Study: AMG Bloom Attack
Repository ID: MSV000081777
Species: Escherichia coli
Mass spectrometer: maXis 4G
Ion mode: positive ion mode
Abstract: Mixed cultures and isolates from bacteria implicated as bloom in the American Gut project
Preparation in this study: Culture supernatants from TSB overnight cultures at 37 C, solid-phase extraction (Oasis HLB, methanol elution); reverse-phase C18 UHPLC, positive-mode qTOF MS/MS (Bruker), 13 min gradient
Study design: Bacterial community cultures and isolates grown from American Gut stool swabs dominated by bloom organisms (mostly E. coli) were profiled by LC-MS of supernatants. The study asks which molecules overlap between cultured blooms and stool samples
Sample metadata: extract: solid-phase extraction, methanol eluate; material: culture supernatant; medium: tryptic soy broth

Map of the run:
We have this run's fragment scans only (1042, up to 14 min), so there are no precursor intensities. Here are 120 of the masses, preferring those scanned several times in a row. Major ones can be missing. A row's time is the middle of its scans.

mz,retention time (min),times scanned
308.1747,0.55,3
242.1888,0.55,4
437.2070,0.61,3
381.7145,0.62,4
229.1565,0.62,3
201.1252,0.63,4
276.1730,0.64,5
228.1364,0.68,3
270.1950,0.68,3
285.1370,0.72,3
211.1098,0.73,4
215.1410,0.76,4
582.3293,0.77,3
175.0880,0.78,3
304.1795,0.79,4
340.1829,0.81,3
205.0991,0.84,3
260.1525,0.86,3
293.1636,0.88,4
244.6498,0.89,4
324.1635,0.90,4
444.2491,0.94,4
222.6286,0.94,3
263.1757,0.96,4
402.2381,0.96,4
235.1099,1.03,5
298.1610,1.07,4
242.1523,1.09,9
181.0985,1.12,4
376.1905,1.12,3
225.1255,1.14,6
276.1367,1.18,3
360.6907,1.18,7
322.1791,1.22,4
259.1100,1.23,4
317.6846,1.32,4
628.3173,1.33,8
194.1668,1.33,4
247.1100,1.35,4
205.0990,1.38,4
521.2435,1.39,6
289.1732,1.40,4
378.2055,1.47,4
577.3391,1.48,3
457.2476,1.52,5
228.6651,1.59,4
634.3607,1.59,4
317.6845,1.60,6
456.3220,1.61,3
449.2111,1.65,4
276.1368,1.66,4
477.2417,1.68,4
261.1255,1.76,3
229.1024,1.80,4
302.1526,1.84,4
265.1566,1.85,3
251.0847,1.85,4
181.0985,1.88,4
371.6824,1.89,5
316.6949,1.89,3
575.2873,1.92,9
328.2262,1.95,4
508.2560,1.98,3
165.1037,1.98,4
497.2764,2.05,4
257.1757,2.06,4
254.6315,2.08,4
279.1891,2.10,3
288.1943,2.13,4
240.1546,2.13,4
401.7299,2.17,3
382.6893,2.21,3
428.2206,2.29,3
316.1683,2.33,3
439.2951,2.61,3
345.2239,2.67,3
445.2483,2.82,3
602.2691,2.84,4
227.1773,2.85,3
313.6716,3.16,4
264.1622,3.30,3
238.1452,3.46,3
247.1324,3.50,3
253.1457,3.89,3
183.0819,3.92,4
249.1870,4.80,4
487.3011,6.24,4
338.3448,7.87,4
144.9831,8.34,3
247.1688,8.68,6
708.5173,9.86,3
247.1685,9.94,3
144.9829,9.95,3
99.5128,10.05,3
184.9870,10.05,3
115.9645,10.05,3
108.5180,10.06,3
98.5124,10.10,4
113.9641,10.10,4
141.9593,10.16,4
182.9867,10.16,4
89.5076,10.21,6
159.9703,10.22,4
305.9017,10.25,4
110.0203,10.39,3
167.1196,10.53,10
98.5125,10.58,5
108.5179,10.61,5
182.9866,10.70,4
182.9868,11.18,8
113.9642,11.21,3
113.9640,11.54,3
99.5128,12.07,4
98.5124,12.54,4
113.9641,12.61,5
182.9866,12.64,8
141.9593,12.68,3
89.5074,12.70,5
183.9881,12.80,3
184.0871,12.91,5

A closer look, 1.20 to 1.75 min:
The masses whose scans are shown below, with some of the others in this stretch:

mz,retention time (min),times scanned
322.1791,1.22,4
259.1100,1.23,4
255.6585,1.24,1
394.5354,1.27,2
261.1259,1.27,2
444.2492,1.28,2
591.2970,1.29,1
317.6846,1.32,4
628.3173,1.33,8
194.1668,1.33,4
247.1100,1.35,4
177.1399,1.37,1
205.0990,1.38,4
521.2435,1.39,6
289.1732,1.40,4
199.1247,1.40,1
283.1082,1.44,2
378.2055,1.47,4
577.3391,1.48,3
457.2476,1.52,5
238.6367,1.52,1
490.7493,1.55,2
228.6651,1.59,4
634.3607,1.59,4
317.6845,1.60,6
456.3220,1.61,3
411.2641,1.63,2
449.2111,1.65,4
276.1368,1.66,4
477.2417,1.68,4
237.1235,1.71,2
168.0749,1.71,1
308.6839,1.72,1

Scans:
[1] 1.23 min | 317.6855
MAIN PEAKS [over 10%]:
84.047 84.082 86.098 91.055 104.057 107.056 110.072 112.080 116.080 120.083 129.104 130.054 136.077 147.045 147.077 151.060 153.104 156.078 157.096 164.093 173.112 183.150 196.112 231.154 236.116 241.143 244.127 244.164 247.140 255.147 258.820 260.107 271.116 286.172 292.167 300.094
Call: Low-mass fragments fit 116.080 C4H10N3O+, 86.098 C5H12N+, 84.082 C5H10N+. Often a marker: 86.098 (leucine or isoleucine immonium); isomers are possible.

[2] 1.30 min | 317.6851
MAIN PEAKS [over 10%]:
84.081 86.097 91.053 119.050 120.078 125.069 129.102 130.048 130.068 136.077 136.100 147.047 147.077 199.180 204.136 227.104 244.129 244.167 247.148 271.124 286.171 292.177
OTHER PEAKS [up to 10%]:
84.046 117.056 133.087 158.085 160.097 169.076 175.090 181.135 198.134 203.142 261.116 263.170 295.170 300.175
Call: Low-mass fragments fit 86.097 C5H12N+, 84.081 C5H10N+, 84.046 C4H6NO+. Often a marker: 86.097 (leucine or isoleucine immonium), 84.081 (lysine or pipecolate immonium); isomers are possible.

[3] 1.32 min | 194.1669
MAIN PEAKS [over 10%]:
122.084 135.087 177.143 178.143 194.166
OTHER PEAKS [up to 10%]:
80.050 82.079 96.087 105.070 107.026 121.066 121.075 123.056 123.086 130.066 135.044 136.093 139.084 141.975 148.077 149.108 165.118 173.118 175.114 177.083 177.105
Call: Composition C11H20N3+; not identified further. This scan alone may not settle the call.

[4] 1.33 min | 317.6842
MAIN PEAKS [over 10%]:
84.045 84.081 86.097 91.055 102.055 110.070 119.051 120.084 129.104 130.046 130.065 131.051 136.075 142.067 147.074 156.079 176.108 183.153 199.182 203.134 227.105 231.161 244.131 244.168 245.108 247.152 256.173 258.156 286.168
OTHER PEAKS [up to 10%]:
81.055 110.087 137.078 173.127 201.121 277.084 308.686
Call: Low-mass fragments fit 102.055 C4H8NO2+, 86.097 C5H12N+, 84.081 C5H10N+, 84.045 C4H6NO+. Often a marker: 86.097 (leucine or isoleucine immonium), 84.081 (lysine or pipecolate immonium), 84.045 (glutamate or glutamine fragment); isomers are possible.

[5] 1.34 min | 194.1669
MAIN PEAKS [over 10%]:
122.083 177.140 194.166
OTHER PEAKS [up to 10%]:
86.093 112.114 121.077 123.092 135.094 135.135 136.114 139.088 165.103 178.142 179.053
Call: Likely formula C11H19N3 ([M+H]+, ion C11H20N3+). This scan alone may not settle the call. (p = 0.87).
Fragment ions:
- 121.077: C7H9N2+ (loss of C4H11N)
- 123.092: C7H11N2+ (loss of C4H9N)
- 177.140: C11H17N2+ (loss of NH3)
- 194.166: C11H20N3+ (precursor)

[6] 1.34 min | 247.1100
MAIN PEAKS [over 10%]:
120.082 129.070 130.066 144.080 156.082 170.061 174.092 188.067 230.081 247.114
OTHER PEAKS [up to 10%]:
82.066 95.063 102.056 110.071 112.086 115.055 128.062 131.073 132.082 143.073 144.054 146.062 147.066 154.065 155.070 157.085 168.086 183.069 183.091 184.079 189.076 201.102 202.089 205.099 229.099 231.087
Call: Likely formula C13H14N2O3 ([M+H]+, ion C13H15N2O3+). (p = 0.93).
Fragment ions:
- 115.055: C9H7+
- 120.082: C8H10N+
- 129.070: C10H9+
- 130.066: C9H8N+
- 144.080: C10H10N+
- 154.065: C11H8N+ (loss of C2H7NO3)
- 155.070: C8H11O3+ (loss of C5H4N2)
- 170.061: C11H8NO+ (loss of C2H7NO2)
- 174.092: C11H12NO+ (loss of C2H3NO2)
- 183.091: C12H11N2+ (loss of CH2O2 + H2O)
- 201.102: C12H13N2O+ (loss of CH2O2)
- 205.099: C11H13N2O2+ (loss of C2H2O)
- 229.099: C13H13N2O2+ (loss of H2O)
- 230.081: C13H12NO3+ (loss of NH3)
Chance of each structure for C13H14N2O3 [M+H]+:
- O=C(O)C1Cc2c([nH]c3ccccc23)C(CO)N1, p=38%
- 3-(2-acetyl-1H-indol-3-yl)-2-aminopropanoic acid, CC(=O)c1[nH]c2ccccc2c1CC(N)C(=O)O, p=4%
- 3-(3-acetylindol-3-yl)-2-aminopropanoic acid, CC(=O)C1(CC(N)C(=O)O)C=Nc2ccccc21, p=3%
- none of these, p=55%

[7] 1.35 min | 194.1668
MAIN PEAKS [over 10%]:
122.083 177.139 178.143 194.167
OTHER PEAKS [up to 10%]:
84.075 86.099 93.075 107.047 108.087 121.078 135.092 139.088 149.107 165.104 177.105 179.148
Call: Losses from the precursor: NH3 to 177.139. Formula candidates: C11H20N3+, score 0.53. The first would be C11H19N3 as [M+H]+. Under C11H20N3+: fragment formulas: 177.139 C11H17N2+, 135.092 C8H11N2+.

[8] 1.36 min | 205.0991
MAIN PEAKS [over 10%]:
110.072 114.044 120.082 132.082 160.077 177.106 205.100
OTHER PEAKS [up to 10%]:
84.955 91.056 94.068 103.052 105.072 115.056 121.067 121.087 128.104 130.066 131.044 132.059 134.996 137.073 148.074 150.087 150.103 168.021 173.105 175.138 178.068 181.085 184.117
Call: Losses from the precursor: CH3NO to 160.077. Formula candidates: C11H13N2O2+, score 0.21.

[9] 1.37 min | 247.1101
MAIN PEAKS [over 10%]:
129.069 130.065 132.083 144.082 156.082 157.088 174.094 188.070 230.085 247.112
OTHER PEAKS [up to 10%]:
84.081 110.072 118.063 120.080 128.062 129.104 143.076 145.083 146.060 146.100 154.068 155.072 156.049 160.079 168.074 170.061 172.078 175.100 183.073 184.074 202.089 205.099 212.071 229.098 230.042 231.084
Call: Likely formula C13H14N2O3 ([M+H]+, ion C13H15N2O3+).

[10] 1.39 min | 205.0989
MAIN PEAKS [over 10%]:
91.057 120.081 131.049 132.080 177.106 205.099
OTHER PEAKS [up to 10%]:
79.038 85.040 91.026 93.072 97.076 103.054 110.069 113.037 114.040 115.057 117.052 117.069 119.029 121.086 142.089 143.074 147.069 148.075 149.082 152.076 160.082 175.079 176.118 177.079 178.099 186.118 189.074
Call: Likely formula C11H12N2O2 ([M+H]+, ion C11H13N2O2+). This scan alone may not settle the call. (p = 0.92).
Fragment ions:
- 103.054: C8H7+
- 120.081: C8H10N+ (loss of C3H3NO2)
- 131.049: C9H7O+ (loss of C2H6N2O)
- 132.080: C9H10N+ (loss of C2H3NO2)
- 148.075: C9H10NO+ (loss of C2H3NO)
- 205.099: C11H13N2O2+ (precursor)
Chance of each structure for C11H12N2O2 [M+H]+:
- O=C1CNC(=O)C(Cc2ccccc2)N1, p=38%
- 5-benzyl-1,3-diazinane-4,6-dione, O=C1NCNC(=O)C1Cc1ccccc1, p=3%
- none of these, p=59%

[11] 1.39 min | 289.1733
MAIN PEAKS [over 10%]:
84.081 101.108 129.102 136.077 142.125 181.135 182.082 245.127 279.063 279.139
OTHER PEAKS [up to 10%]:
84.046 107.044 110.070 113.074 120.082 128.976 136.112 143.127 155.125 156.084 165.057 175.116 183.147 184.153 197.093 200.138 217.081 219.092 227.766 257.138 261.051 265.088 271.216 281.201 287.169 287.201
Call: Low-mass fragments fit 136.112 C9H14N+, 101.108 C5H13N2+, 84.081 C5H10N+. Often a marker: 84.081 (lysine or pipecolate immonium); isomers are possible.

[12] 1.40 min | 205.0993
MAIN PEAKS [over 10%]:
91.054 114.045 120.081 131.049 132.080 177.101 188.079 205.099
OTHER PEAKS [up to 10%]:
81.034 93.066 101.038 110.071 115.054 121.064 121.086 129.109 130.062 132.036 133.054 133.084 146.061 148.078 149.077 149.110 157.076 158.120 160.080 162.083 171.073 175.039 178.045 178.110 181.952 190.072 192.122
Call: Low-mass fragments fit 91.054 C7H7+. Often a marker: 91.054 (benzyl or tropylium); isomers are possible. Formula candidates: C11H13N2O2+, score 0.23.

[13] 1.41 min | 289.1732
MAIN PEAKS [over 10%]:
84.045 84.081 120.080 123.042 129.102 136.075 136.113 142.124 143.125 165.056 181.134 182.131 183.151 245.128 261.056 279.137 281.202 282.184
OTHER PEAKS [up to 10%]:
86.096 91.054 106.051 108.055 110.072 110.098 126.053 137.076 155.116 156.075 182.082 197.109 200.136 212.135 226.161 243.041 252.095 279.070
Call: Low-mass fragments fit 142.124 C8H16NO+, 136.113 C9H14N+, 110.098 C7H12N+, 86.096 C5H12N+, 84.081 C5H10N+, 84.045 C4H6NO+. Often a marker: 84.081 (lysine or pipecolate immonium), 84.045 (glutamate or glutamine fragment); isomers are possible. Formula candidates: C13H25N2O5+, score 0.09.

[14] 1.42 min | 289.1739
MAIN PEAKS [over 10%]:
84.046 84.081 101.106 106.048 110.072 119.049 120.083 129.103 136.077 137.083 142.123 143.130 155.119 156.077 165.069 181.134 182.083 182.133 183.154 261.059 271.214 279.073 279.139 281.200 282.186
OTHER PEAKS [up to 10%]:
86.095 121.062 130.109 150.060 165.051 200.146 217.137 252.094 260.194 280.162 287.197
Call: Ion formula probably C13H25N2O5+. This ion alone may not settle the call.

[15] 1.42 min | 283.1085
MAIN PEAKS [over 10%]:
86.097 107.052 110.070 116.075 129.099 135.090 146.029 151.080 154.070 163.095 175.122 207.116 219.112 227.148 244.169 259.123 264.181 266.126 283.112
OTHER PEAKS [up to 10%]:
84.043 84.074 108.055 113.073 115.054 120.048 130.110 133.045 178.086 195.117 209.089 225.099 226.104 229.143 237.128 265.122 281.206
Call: Low-mass fragments fit 115.054 C9H7+, 86.097 C5H12N+. Often a marker: 86.097 (leucine or isoleucine immonium); isomers are possible.

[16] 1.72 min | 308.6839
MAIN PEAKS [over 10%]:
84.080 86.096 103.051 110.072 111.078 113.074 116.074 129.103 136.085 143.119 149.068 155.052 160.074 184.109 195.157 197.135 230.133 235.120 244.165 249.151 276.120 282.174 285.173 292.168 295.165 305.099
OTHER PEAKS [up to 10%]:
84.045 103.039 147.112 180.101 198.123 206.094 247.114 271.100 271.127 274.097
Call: Low-mass fragments fit 86.096 C5H12N+, 84.080 C5H10N+, 84.045 C4H6NO+. Often a marker: 86.096 (leucine or isoleucine immonium), 84.080 (lysine or pipecolate immonium); isomers are possible.

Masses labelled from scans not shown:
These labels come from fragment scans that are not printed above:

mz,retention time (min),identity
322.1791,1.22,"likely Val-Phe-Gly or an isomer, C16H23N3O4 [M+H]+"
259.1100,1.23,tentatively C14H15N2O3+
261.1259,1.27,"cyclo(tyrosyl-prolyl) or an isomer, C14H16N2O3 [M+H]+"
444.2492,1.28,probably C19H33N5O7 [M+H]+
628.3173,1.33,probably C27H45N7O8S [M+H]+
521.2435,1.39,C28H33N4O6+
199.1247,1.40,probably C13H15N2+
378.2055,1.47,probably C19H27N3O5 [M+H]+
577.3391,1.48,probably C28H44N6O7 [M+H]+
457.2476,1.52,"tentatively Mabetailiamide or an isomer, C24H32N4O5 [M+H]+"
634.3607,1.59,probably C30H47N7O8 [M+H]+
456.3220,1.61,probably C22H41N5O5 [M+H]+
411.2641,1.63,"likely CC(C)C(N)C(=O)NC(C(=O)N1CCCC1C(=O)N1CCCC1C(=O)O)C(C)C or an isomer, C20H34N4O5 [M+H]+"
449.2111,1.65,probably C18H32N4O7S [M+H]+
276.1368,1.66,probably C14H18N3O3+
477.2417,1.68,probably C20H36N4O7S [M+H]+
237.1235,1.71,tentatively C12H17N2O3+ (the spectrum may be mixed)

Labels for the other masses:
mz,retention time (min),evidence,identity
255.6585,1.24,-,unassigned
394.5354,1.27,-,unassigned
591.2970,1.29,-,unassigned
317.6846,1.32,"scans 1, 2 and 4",unassigned
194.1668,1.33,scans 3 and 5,probably C11H19N3 [M+H]+
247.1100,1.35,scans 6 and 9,probably C13H14N2O3 [M+H]+
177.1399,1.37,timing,probably [M+H-NH3]+ of the molecule that gives 194.1668 (C11H19N3)
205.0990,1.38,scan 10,probably C11H12N2O2 [M+H]+
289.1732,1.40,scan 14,tentatively C13H25N2O5+
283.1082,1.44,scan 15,unassigned
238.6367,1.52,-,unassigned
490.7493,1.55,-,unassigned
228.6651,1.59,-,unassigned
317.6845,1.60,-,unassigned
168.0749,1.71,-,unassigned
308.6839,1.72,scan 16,unassigned

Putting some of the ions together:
- At 1.33 min, 2 masses probably come from one molecule, C11H19N3: 194.1668 [M+H]+ and 177.1399 [M+H-NH3]+.